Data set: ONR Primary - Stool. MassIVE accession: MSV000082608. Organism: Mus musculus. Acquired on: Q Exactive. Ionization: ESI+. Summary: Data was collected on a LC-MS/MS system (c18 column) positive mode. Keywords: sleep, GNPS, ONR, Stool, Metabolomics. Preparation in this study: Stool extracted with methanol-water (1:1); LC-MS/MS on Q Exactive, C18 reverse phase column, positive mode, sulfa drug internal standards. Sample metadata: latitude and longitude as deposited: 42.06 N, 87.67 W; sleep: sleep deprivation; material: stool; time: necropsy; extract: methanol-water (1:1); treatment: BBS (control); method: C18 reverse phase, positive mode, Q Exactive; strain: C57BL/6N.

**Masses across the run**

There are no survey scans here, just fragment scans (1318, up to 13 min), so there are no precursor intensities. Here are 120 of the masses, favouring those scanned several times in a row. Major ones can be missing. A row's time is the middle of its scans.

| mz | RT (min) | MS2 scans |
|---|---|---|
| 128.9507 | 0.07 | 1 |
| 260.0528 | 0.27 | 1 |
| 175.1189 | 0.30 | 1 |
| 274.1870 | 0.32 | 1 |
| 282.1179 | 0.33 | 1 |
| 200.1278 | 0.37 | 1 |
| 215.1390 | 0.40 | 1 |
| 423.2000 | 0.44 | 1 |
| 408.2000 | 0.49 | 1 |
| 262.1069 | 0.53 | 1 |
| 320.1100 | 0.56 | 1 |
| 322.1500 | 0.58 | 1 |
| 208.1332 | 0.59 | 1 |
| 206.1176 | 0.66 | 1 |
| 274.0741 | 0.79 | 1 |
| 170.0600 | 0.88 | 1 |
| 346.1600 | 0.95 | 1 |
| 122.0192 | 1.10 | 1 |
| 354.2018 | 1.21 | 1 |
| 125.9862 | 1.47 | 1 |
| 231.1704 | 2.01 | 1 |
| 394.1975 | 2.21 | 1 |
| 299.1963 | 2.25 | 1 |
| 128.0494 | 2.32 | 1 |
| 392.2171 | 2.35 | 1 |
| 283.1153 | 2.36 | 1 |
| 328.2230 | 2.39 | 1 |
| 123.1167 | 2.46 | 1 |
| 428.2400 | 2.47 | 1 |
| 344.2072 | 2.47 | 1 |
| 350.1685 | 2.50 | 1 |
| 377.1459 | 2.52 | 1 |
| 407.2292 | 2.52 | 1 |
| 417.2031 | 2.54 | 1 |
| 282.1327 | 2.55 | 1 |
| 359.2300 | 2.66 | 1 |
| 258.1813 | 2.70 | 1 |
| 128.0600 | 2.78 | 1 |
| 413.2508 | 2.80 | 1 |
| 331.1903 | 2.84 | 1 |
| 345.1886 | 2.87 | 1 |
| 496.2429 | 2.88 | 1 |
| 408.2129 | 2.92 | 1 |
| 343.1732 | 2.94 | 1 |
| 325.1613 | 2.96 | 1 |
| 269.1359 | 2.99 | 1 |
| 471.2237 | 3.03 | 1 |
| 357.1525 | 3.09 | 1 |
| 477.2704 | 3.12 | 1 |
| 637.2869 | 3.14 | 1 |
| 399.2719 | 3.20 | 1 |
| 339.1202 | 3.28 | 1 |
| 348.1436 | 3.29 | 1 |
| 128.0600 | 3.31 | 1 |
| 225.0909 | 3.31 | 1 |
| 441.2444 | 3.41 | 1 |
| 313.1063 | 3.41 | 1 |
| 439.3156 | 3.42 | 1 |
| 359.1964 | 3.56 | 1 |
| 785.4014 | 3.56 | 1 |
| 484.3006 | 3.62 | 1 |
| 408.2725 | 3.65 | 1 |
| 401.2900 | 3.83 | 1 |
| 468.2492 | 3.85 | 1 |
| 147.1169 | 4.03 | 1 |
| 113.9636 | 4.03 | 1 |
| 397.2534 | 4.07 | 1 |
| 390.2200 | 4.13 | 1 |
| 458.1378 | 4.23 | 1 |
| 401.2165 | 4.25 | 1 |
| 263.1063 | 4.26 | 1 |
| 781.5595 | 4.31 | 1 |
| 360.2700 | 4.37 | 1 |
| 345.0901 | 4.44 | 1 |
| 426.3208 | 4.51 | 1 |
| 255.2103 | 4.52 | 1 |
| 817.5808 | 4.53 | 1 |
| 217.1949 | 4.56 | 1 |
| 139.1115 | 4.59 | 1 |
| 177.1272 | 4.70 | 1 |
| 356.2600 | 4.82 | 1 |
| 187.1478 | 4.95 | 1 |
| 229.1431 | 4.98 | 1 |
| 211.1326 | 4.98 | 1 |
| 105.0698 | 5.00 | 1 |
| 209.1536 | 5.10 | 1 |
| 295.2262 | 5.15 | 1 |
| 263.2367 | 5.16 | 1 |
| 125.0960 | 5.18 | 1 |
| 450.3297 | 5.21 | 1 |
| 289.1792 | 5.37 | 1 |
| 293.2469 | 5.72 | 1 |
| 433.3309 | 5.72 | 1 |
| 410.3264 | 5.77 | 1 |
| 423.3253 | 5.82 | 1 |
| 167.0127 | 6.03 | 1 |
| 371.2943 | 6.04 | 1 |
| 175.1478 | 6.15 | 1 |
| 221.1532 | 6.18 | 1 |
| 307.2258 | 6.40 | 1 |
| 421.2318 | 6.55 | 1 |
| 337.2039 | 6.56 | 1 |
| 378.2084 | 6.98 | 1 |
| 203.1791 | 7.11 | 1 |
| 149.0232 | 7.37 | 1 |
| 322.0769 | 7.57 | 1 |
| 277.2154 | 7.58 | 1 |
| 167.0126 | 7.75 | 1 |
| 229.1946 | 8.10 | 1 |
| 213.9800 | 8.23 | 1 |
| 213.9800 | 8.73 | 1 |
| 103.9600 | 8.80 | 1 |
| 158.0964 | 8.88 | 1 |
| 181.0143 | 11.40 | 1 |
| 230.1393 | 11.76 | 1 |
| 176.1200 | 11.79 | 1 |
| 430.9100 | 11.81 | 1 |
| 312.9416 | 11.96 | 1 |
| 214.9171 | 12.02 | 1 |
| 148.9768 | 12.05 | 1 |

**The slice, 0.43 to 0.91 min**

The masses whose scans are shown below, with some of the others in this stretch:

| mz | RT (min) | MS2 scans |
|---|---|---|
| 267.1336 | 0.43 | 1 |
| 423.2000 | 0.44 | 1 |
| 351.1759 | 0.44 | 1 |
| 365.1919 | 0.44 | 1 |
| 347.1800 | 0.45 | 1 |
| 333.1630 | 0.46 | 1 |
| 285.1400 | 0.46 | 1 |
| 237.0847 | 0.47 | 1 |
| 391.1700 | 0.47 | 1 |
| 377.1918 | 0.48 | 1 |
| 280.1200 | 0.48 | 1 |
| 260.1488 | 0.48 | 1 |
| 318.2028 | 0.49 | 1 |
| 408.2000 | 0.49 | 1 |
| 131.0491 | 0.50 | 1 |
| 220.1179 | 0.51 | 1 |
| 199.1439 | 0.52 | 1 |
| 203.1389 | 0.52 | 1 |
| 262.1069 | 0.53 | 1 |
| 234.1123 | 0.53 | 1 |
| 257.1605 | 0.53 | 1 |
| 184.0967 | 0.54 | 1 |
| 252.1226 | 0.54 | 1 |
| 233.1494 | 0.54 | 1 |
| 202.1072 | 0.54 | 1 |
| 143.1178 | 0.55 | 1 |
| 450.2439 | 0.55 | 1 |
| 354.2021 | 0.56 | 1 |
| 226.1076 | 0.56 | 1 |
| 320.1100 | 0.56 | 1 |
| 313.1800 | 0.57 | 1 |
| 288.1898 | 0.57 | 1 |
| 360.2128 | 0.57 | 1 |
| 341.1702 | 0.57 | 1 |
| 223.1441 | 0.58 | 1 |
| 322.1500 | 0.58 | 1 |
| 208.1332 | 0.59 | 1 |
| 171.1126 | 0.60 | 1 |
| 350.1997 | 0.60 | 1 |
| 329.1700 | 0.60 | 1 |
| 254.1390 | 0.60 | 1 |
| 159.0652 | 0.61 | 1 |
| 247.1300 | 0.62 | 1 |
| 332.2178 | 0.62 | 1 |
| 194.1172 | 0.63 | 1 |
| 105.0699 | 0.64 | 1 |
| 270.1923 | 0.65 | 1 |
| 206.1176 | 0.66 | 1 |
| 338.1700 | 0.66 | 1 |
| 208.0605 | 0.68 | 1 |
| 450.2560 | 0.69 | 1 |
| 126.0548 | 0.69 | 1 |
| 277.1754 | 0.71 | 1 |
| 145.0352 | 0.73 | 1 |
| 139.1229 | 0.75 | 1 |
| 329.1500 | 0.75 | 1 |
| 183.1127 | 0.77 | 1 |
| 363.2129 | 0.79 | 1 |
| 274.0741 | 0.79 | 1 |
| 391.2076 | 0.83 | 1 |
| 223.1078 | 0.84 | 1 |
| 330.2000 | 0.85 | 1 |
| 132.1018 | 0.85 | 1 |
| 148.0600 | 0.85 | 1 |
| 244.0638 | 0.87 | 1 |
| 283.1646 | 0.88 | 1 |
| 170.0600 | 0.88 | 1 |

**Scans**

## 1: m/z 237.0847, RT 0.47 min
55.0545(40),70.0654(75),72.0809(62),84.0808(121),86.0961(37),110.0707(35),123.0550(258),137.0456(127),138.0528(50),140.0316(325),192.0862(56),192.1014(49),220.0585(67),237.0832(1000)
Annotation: Ion formula probably C9H14N2NaO4+.
Assigned peaks:
55.0545 = C4H7+ (loss of C5H7N2NaO4)
70.0654 = C4H8N+ (loss of C5H6NNaO4)
72.0809 = C4H10N+ (loss of C5H4NNaO4)
84.0808 = C5H10N+ (loss of C4H4NNaO4)
86.0961 = C5H12N+ (loss of C4H2NNaO4)
123.0550 = C6H7N2O+ (loss of C3H7NaO3)
138.0528 = C5H9NNaO2+ (loss of C4H5NO2)
140.0316 = C4H7NNaO3+ (loss of C5H7NO)
220.0585 = C9H11NNaO4+ (loss of NH3)
237.0832 = precursor

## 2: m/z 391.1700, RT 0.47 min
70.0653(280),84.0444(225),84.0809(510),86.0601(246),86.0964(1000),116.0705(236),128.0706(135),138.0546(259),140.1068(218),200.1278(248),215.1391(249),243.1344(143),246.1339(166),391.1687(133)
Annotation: Ion formula probably C16H27N2O9+.
Assigned peaks:
70.0653 = C4H8N+
84.0444 = C4H6NO+
84.0809 = C5H10N+
86.0601 = C4H8NO+
86.0964 = C5H12N+
116.0705 = C5H10NO2+
128.0706 = C6H10NO2+
138.0546 = C7H8NO2+
140.1068 = C8H14NO+
200.1278 = C10H18NO3+ (loss of C6H9NO6)
215.1391 = C10H19N2O3+ (loss of C6H8O6)
243.1344 = C11H19N2O4+ (loss of C5H8O5)
246.1339 = C11H20NO5+ (loss of C5H7NO4)
391.1687 = precursor

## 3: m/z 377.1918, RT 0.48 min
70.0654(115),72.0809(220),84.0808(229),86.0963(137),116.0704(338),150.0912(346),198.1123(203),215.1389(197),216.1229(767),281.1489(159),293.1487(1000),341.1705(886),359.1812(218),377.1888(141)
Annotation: Likely formula C16H28N2O8 ([M+H]+, ion C16H29N2O8+). Likely class: Carboxylic acids and derivatives.
Possible structures for C16H28N2O8 [M+H]+ (probability):
CC(C)C(NCC(=O)C(O)C(O)C(O)CO)C(=O)N1CCCC1C(=O)O (in silico): 9%
CC(C)C(NCC1(O)OC(CO)C(O)C1O)C(=O)N1CCCC1C(=O)O (in silico): 5%
none of these: 86%
Assigned peaks:
70.0654 = C4H8N+
72.0809 = C4H10N+
84.0808 = C5H10N+
86.0963 = C5H12N+
116.0704 = C5H10NO2+
150.0912 = C9H12NO+
198.1123 = C10H16NO3+ (loss of C6H13NO5)
215.1389 = C10H19N2O3+ (loss of C6H10O5)
216.1229 = C10H18NO4+ (loss of C6H11NO4)
281.1489 = C14H21N2O4+
293.1487 = C15H21N2O4+
341.1705 = C16H25N2O6+ (loss of 2 H2O)
359.1812 = C16H27N2O7+ (loss of H2O)
377.1888 = precursor

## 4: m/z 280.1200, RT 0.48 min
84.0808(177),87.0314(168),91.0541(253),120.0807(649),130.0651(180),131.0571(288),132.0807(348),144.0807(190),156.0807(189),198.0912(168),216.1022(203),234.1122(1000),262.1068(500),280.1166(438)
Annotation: Reads as metal adduct ion.

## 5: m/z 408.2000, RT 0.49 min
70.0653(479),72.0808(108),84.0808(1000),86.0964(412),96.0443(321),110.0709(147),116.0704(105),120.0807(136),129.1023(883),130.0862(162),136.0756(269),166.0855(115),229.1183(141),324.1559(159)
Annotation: Ion formula probably C17H31KN5O4+. Another ion of the same compound would help confirm this.
Assigned peaks:
70.0653 = C4H8N+
72.0808 = C4H10N+
84.0808 = C5H10N+
86.0964 = C5H12N+
96.0443 = C5H6NO+
110.0709 = C5H8N3+
116.0704 = C5H10NO2+
120.0807 = C8H10N+
129.1023 = C6H13N2O+
130.0862 = C6H12NO2+
136.0756 = C8H10NO+
166.0855 = C9H12NO2+
229.1183 = C10H17N2O4+ (loss of C7H14KN3)

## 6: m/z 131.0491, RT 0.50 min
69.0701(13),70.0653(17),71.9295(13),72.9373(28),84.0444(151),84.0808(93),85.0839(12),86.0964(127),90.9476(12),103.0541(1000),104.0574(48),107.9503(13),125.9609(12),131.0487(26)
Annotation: Mass differences fit CO to 103.0541. Fragments with one fitting formula: 103.0541 C8H7+, 84.0808 C5H10N+. Formula: undetermined. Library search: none.

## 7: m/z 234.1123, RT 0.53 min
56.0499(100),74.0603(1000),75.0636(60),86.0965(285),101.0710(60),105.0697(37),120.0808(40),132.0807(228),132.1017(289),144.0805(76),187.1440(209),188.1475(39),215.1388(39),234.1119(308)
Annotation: Ion formula probably C13H16NO3+.
Assigned peaks:
56.0499 = C3H6N+ (loss of C10H10O3)
74.0603 = C3H8NO+ (loss of C10H8O2)
86.0965 = C5H12N+ (loss of C8H4O3)
120.0808 = C8H10N+ (loss of C5H6O3)
132.0807 = C9H10N+ (loss of C4H6O3)
144.0805 = C10H10N+ (loss of C3H6O3)
234.1119 = precursor

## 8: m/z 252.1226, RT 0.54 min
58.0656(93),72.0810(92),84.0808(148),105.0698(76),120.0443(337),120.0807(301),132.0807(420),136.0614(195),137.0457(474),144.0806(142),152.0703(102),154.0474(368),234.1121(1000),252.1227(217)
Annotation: Likely formula C13H17NO4 ([M+H]+, ion C13H18NO4+).
Assigned peaks:
58.0656 = C3H8N+ (loss of C10H10O4)
72.0810 = C4H10N+ (loss of C9H8O4)
84.0808 = C5H10N+ (loss of C8H8O4)
105.0698 = C8H9+ (loss of C5H9NO4)
120.0443 = C7H6NO+ (loss of C6H12O3)
120.0807 = C8H10N+ (loss of C5H8O4)
132.0807 = C9H10N+ (loss of C4H8O4)
144.0806 = C10H10N+ (loss of C3H8O4)
152.0703 = C8H10NO2+ (loss of C5H8O2)
234.1121 = C13H16NO3+ (loss of H2O)
252.1227 = precursor

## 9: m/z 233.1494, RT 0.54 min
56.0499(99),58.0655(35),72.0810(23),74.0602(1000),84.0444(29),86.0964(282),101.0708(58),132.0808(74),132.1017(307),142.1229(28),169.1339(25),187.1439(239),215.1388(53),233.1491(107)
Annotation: Likely formula C10H20N2O4 ([M+H]+, ion C10H21N2O4+). Likely class: Carboxylic acids and derivatives.
Assigned peaks:
56.0499 = C3H6N+ (loss of C7H15NO4)
74.0602 = C3H8NO+ (loss of C7H13NO3)
86.0964 = C5H12N+ (loss of C5H9NO4)
101.0708 = C4H9N2O+ (loss of C6H12O3)
132.0808 = C9H10N+
132.1017 = C6H14NO2+ (loss of C4H7NO2)
187.1439 = C9H19N2O2+ (loss of CH2O2)
215.1388 = C10H19N2O3+ (loss of H2O)
233.1491 = precursor

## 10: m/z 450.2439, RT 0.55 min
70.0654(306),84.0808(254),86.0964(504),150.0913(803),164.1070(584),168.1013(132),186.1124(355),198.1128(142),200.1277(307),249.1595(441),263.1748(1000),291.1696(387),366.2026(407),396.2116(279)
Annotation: Mass differences fit 3 H2O to 396.2116. Fragments with one fitting formula: 164.1070 C10H14NO+, 150.0913 C9H12NO+, 86.0964 C5H12N+, 84.0808 C5H10N+, 70.0654 C4H8N+. Often a marker: 86.0964 (leucine or isoleucine immonium), 84.0808 (lysine or pipecolate immonium), 70.0654 (proline immonium); isomers are possible. Formula: undetermined. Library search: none.

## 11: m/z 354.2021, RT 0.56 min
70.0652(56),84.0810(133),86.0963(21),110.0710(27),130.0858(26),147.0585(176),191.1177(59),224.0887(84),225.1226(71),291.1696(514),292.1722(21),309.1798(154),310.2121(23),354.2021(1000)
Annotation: Mass differences fit CH3NO to 309.1798. Fragments with one fitting formula: 110.0710 C5H8N3+, 84.0810 C5H10N+, 70.0652 C4H8N+. Often a marker: 84.0810 (lysine or pipecolate immonium); isomers are possible. Formula: undetermined. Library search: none.

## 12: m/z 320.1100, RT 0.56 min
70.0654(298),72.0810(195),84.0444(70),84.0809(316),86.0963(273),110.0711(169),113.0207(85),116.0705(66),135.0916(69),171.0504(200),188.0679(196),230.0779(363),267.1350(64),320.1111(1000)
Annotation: Likely formula C14H19NO6 ([M+Na]+, ion C14H19NNaO6+). Likely class: Carboxylic acids and derivatives.
Possible structures for C14H19NO6 [M+Na]+ (probability):
O=C(O)C(Cc1ccccc1)NC1OC(CO)C(O)C1O: 7%
O=C(O)C(Cc1ccccc1)NCC(=O)C(O)C(O)CO: 5%
COc1ccc(C=NC2C(O)OC(CO)C(O)C2O)cc1: 4%
none of these: 84%
Assigned peaks:
70.0654 = C4H8N+
72.0810 = C4H10N+
84.0444 = C4H6NO+
84.0809 = C5H10N+
86.0963 = C5H12N+
113.0207 = C3H6NaO3+
116.0705 = C5H10NO2+
188.0679 = C9H11NNaO2+ (loss of C5H8O4)
230.0779 = C11H13NNaO3+ (loss of C3H6O3)
320.1111 = precursor

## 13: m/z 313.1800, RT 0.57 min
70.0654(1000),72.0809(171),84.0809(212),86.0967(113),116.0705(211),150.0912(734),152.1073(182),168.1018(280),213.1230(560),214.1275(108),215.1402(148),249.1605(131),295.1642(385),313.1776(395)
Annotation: Fragments with one fitting formula: 152.1073 C9H14NO+, 150.0912 C9H12NO+, 86.0967 C5H12N+, 84.0809 C5H10N+, 72.0809 C4H10N+, 70.0654 C4H8N+. Often a marker: 84.0809 (lysine or pipecolate immonium), 70.0654 (proline immonium); isomers are possible. Formula: undetermined. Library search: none.

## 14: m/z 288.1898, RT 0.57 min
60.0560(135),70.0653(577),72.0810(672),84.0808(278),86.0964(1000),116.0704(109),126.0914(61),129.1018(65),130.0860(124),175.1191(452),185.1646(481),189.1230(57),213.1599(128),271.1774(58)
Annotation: Likely formula C13H25N3O4 ([M+H]+, ion C13H26N3O4+). A better scan would help confirm this.
Possible structures for C13H25N3O4 [M+H]+ (probability):
CC(=O)NC(CCCCN)C(=O)NC(C(=O)O)C(C)C (in silico): 15%
none of these: 85%
Assigned peaks:
70.0653 = C4H8N+
72.0810 = C4H10N+
84.0808 = C5H10N+
86.0964 = C5H12N+
116.0704 = C5H10NO2+ (loss of C8H16N2O2)
126.0914 = C7H12NO+ (loss of C6H14N2O3)
129.1018 = C6H13N2O+ (loss of C7H13NO3)
130.0860 = C6H12NO2+ (loss of C7H14N2O2)
185.1646 = C10H21N2O+ (loss of C3H5NO3)
189.1230 = C8H17N2O3+ (loss of C5H9NO)
213.1599 = C11H21N2O2+ (loss of C2H5NO2)

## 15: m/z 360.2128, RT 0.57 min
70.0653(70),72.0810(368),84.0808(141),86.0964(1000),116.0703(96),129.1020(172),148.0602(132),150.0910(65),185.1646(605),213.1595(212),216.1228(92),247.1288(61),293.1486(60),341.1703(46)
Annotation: Likely formula C16H29N3O6 ([M+H]+, ion C16H30N3O6+). Likely class: Polypeptides.
Possible structures for C16H29N3O6 [M+H]+ (probability):
Val-Ile-Glu, CCC(C)C(NC(=O)C(N)C(C)C)C(=O)NC(CCC(=O)O)C(=O)O: 6%
Leu-Val-Glu, CC(C)CC(N)C(=O)NC(C(=O)NC(CCC(=O)O)C(=O)O)C(C)C: 4%
Ile-Val-Glu, CCC(C)C(N)C(=O)NC(C(=O)NC(CCC(=O)O)C(=O)O)C(C)C: 4%
none of these: 86%
Assigned peaks:
70.0653 = C4H8N+
72.0810 = C4H10N+
84.0808 = C5H10N+
86.0964 = C5H12N+
116.0703 = C5H10NO2+
129.1020 = C6H13N2O+
148.0602 = C5H10NO4+
150.0910 = C9H12NO+
185.1646 = C10H21N2O+ (loss of C6H9NO5)
213.1595 = C11H21N2O2+ (loss of C5H9NO4)
216.1228 = C10H18NO4+ (loss of C6H12N2O2)
247.1288 = C10H19N2O5+ (loss of C6H11NO)
293.1486 = C15H21N2O4+

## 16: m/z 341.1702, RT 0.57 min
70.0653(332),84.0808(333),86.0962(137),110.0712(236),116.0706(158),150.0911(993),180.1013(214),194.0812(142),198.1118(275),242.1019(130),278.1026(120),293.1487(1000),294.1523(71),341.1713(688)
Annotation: Tentatively Miridesap, O=C(O)C1CCCN1C(=O)CCCCC(=O)N1CCCC1C(=O)O (C16H24N2O6, [M+H]+).
Possible structures for C16H24N2O6 [M+H]+ (probability):
Miridesap, O=C(O)C1CCCN1C(=O)CCCCC(=O)N1CCCC1C(=O)O: 59%
CCC(C)C(NC(=O)C1OC1C(C)=O)C(=O)N1CCCC1C(=O)O: 4%
none of these: 37%
Assigned peaks:
70.0653 = C4H8N+
84.0808 = C5H10N+
86.0962 = C5H12N+
116.0706 = C5H10NO2+
150.0911 = C9H12NO+ (loss of C7H13NO5)
180.1013 = C10H14NO2+ (loss of C6H11NO4)
194.0812 = C10H12NO3+ (loss of C6H13NO3)
198.1118 = C10H16NO3+ (loss of C6H9NO3)
242.1019 = C11H16NO5+ (loss of C5H9NO)
278.1026 = C14H16NO5+
293.1487 = C15H21N2O4+ (loss of CH4O2)
341.1713 = precursor

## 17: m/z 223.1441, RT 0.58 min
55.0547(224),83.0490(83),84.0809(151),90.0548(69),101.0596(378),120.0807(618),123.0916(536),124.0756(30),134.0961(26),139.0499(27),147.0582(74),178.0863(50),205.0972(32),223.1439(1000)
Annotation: Ion formula probably C12H19N2O2+.
Assigned peaks:
55.0547 = C4H7+ (loss of C8H12N2O2)
83.0490 = C5H7O+ (loss of C7H12N2O)
84.0809 = C5H10N+ (loss of C7H9NO2)
90.0548 = C3H8NO2+ (loss of C9H11N)
101.0596 = C5H9O2+ (loss of C7H10N2)
120.0807 = C8H10N+ (loss of C4H9NO2)
123.0916 = C7H11N2+ (loss of C5H8O2)
124.0756 = C7H10NO+ (loss of C5H9NO)
134.0961 = C9H12N+ (loss of C3H7NO2)
139.0499 = C6H7N2O2+ (loss of C6H12)
178.0863 = C10H12NO2+ (loss of C2H7N)
223.1439 = precursor

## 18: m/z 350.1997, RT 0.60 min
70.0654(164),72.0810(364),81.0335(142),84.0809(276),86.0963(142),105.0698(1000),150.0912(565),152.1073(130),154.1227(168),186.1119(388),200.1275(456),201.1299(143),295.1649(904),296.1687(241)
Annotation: Ion formula probably C15H29N2O7+. The selected precursor is its M+1 isotope peak.

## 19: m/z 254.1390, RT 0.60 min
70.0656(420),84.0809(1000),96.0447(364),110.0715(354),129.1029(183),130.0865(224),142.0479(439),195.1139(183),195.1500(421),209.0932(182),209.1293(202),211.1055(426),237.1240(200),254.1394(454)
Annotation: Likely formula C13H19NO4 ([M+H]+, ion C13H20NO4+). A better scan would help confirm this.
Assigned peaks:
70.0656 = C4H8N+ (loss of C9H12O4)
84.0809 = C5H10N+ (loss of C8H10O4)
96.0447 = C5H6NO+ (loss of C8H14O3)
130.0865 = C6H12NO2+ (loss of C7H8O2)
254.1394 = precursor

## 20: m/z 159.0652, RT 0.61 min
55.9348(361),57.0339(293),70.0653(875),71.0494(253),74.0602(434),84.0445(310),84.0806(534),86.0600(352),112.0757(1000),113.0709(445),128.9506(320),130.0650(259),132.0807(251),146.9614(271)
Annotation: Fragments with one fitting formula: 113.0709 C5H9N2O+, 86.0600 C4H8NO+, 84.0445 C4H6NO+, 71.0494 C4H7O+, 57.0339 C3H5O+. Often a marker: 84.0445 (glutamate or glutamine fragment); isomers are possible. Formula: undetermined. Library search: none.

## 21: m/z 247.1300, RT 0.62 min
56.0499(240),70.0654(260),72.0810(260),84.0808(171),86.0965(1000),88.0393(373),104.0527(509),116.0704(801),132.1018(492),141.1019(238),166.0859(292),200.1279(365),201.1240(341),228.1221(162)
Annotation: [M+H]+ of C10H18N2O5; a weak lead is Asp-Ile, CCC(C)C(NC(=O)C(N)CC(=O)O)C(=O)O or something close to it. Likely class: Carboxylic acids and derivatives.
Assigned peaks:
56.0499 = C3H6N+ (loss of C7H13NO5)
70.0654 = C4H8N+ (loss of C6H11NO5)
72.0810 = C4H10N+ (loss of C6H9NO5)
84.0808 = C5H10N+ (loss of C5H9NO5)
86.0965 = C5H12N+ (loss of C5H7NO5)
88.0393 = C3H6NO2+ (loss of C7H13NO3)
116.0704 = C5H10NO2+ (loss of C5H9NO3)
132.1018 = C6H14NO2+ (loss of C4H5NO3)
141.1019 = C7H13N2O+ (loss of C3H6O4)
166.0859 = C9H12NO2+
201.1240 = C9H17N2O3+ (loss of CH2O2)

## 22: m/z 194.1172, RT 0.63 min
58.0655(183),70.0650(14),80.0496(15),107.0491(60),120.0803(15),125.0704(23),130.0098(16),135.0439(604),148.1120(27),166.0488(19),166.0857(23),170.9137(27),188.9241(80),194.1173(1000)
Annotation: [M]+ of C11H16NO2; a weak lead is (4-carboxyphenyl)methyl-trimethylazanium, C[N+](C)(C)Cc1ccc(C(=O)O)cc1 or something close to it.
Possible structures for C11H16NO2 [M]+ (probability):
(4-carboxyphenyl)methyl-trimethylazanium, C[N+](C)(C)Cc1ccc(C(=O)O)cc1: 49%
(3-carboxyphenyl)methyl-trimethylazanium, C[N+](C)(C)Cc1cccc(C(=O)O)c1: 6%
none of these: 45%
Assigned peaks:
58.0655 = C3H8N+ (loss of C8H8O2)
107.0491 = C7H7O+ (loss of C4H9NO)
135.0439 = C8H7O2+ (loss of C3H9N)
148.1120 = C10H14N+ (loss of CH2O2)
194.1173 = precursor

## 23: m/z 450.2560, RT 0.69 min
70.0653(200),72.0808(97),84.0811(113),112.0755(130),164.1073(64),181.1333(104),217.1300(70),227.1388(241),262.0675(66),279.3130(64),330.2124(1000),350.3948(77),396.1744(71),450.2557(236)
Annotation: Fragments with one fitting formula: 164.1073 C10H14NO+, 112.0755 C6H10NO+, 84.0811 C5H10N+, 72.0808 C4H10N+, 70.0653 C4H8N+. Often a marker: 70.0653 (proline immonium); isomers are possible. Formula: undetermined. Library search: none.

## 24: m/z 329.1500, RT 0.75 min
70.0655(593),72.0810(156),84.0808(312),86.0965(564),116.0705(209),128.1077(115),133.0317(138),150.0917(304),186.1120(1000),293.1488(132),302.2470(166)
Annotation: Fragments with one fitting formula: 150.0917 C9H12NO+, 116.0705 C5H10NO2+, 86.0965 C5H12N+, 84.0808 C5H10N+, 72.0810 C4H10N+, 70.0655 C4H8N+. Often a marker: 86.0965 (leucine or isoleucine immonium), 84.0808 (lysine or pipecolate immonium), 70.0655 (proline immonium); isomers are possible. Ranked ion formulas (unconfirmed): C18H21N2O4+, score 0.34. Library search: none.

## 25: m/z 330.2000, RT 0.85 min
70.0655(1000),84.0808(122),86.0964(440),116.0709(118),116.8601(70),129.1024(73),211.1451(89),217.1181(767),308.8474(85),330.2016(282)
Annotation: [M+H]+ of C15H27N3O5; a weak lead is Ile-Pro-Thr, CCC(C)C(N)C(=O)N1CCCC1C(=O)NC(C(=O)O)C(C)O or something close to it. Likely class: Carboxylic acids and derivatives.
Assigned peaks:
70.0655 = C4H8N+
84.0808 = C5H10N+
86.0964 = C5H12N+
116.0709 = C5H10NO2+
129.1024 = C6H13N2O+
217.1181 = C9H17N2O4+ (loss of C6H11NO)
330.2016 = precursor

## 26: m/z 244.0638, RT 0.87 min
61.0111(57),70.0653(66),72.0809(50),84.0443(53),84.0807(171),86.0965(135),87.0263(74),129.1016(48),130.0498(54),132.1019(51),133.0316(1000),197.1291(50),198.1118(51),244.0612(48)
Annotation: Likely formula C10H13NO4S ([M+H]+, ion C10H14NO4S+). A better scan would help confirm this.
Assigned peaks:
61.0111 = C2H5S+ (loss of C8H9NO4)
70.0653 = C4H8N+ (loss of C6H6O4S)
72.0809 = C4H10N+ (loss of C6H4O4S)
84.0443 = C4H6NO+ (loss of C6H8O3S)
84.0807 = C5H10N+ (loss of C5H4O4S)
87.0263 = C4H7S+ (loss of C6H7NO4)
130.0498 = C5H8NO3+ (loss of C5H6OS)
133.0316 = C5H9O2S+ (loss of C5H5NO2)
244.0612 = precursor

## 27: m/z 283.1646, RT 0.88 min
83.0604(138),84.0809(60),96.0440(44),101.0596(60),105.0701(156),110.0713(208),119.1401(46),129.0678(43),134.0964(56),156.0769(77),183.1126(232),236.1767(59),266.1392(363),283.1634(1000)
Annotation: Ion formula probably C14H23N2O4+.
Assigned peaks:
83.0604 = C4H7N2+
84.0809 = C5H10N+ (loss of C9H13NO4)
96.0440 = C5H6NO+ (loss of C9H17NO3)
101.0596 = C5H9O2+ (loss of C9H14N2O2)
105.0701 = C8H9+ (loss of C6H14N2O4)
134.0964 = C9H12N+ (loss of C5H11NO4)
183.1126 = C9H15N2O2+ (loss of C5H8O2)
266.1392 = C14H20NO4+ (loss of NH3)
283.1634 = precursor

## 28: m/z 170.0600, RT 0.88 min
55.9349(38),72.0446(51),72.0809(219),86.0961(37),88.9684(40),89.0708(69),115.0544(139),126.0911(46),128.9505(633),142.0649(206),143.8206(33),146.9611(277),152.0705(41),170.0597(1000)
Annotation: Ion formula C11H8NO+; adduct and structure open.

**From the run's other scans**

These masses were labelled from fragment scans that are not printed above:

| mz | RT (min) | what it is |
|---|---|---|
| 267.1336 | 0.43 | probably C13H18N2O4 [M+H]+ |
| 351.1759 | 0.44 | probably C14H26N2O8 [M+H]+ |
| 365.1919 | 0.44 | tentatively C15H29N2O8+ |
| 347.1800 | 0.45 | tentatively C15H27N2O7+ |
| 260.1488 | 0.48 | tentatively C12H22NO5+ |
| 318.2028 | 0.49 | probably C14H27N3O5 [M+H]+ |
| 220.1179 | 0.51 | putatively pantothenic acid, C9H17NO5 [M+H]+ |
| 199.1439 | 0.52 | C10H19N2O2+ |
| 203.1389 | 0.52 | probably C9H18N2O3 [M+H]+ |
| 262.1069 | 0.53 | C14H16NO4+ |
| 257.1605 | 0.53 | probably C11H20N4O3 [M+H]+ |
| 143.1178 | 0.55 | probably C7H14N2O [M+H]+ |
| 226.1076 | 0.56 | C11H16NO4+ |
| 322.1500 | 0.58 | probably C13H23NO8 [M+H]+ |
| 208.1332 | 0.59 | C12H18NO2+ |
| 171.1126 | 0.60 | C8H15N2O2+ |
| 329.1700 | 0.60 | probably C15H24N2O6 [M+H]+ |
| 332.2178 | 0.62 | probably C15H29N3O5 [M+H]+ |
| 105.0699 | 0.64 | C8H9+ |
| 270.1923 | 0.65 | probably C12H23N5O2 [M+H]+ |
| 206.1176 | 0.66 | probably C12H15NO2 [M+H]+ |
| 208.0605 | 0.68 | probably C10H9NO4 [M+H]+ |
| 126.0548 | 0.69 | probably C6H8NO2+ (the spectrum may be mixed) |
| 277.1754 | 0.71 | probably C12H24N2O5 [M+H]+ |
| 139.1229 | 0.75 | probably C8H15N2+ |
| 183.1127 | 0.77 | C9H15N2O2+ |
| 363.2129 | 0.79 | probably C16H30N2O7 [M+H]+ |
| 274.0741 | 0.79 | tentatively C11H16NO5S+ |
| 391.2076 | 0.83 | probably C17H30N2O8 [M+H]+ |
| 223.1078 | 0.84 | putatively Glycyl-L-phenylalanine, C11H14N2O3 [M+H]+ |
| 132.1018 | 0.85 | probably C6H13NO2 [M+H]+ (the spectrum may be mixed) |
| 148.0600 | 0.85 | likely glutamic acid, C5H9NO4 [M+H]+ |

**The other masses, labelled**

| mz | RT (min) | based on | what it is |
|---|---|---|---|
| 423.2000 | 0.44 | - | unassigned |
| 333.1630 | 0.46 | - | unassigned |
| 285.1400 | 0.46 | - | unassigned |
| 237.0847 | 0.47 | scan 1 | tentatively C9H14N2NaO4+ |
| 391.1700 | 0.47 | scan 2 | tentatively C16H27N2O9+ |
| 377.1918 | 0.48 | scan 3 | probably C16H28N2O8 [M+H]+ |
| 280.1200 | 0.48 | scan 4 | probably a metal adduct ion |
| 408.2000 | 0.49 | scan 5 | tentatively C17H31KN5O4+ |
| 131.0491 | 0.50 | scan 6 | unassigned |
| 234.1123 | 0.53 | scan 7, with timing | probably [M+H-H2O]+ of the molecule that gives 252.1226 (C13H17NO4) |
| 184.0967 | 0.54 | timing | probably [M+H-2H2O]+ of the molecule that gives 220.1179 (putatively pantothenic acid) |
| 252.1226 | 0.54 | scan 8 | probably C13H17NO4 [M+H]+ |
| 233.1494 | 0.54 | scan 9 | probably C10H20N2O4 [M+H]+ |
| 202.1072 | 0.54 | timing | probably [M+H-H2O]+ of the molecule that gives 220.1179 (putatively pantothenic acid) |
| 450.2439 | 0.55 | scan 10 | unassigned |
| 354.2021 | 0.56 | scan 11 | unassigned |
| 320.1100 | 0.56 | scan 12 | probably C14H19NO6 [M+Na]+ |
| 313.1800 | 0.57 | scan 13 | unassigned |
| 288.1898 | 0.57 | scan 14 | probably C13H25N3O4 [M+H]+ |
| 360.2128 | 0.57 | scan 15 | probably C16H29N3O6 [M+H]+ |
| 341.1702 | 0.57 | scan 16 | tentatively Miridesap, C16H24N2O6 [M+H]+ |
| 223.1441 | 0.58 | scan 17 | tentatively C12H19N2O2+ |
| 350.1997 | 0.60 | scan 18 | perhaps an isotope peak of C15H29N2O7+ |
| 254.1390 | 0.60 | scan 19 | probably C13H19NO4 [M+H]+ |
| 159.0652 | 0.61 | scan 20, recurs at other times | unassigned (perhaps background, or a peak's tail) |
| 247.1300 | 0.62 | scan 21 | tentatively Asp-Ile or an isomer, C10H18N2O5 [M+H]+ |
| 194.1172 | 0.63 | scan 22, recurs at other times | tentatively (4-carboxyphenyl)methyl-trimethylazanium or an isomer, C11H16NO2 [M]+, usually a lab contaminant (perhaps background, or a peak's tail) |
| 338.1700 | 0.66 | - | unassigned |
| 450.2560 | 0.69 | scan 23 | unassigned |
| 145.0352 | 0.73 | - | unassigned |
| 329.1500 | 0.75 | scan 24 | unassigned |
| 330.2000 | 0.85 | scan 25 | tentatively Ile-Pro-Thr or an isomer, C15H27N3O5 [M+H]+ |
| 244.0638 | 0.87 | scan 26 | probably C10H13NO4S [M+H]+ |
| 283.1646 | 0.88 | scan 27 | tentatively C14H23N2O4+ |
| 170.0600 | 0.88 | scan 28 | probably C11H8NO+ |

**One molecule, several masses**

- At 0.51 min, 3 masses probably come from one molecule, putatively pantothenic acid (C9H17NO5): 220.1179 [M+H]+, 202.1072 [M+H-H2O]+ and 184.0967 [M+H-2H2O]+.
- At 0.54 min, 2 masses probably come from one molecule, C13H17NO4: 252.1226 [M+H]+ and 234.1123 [M+H-H2O]+.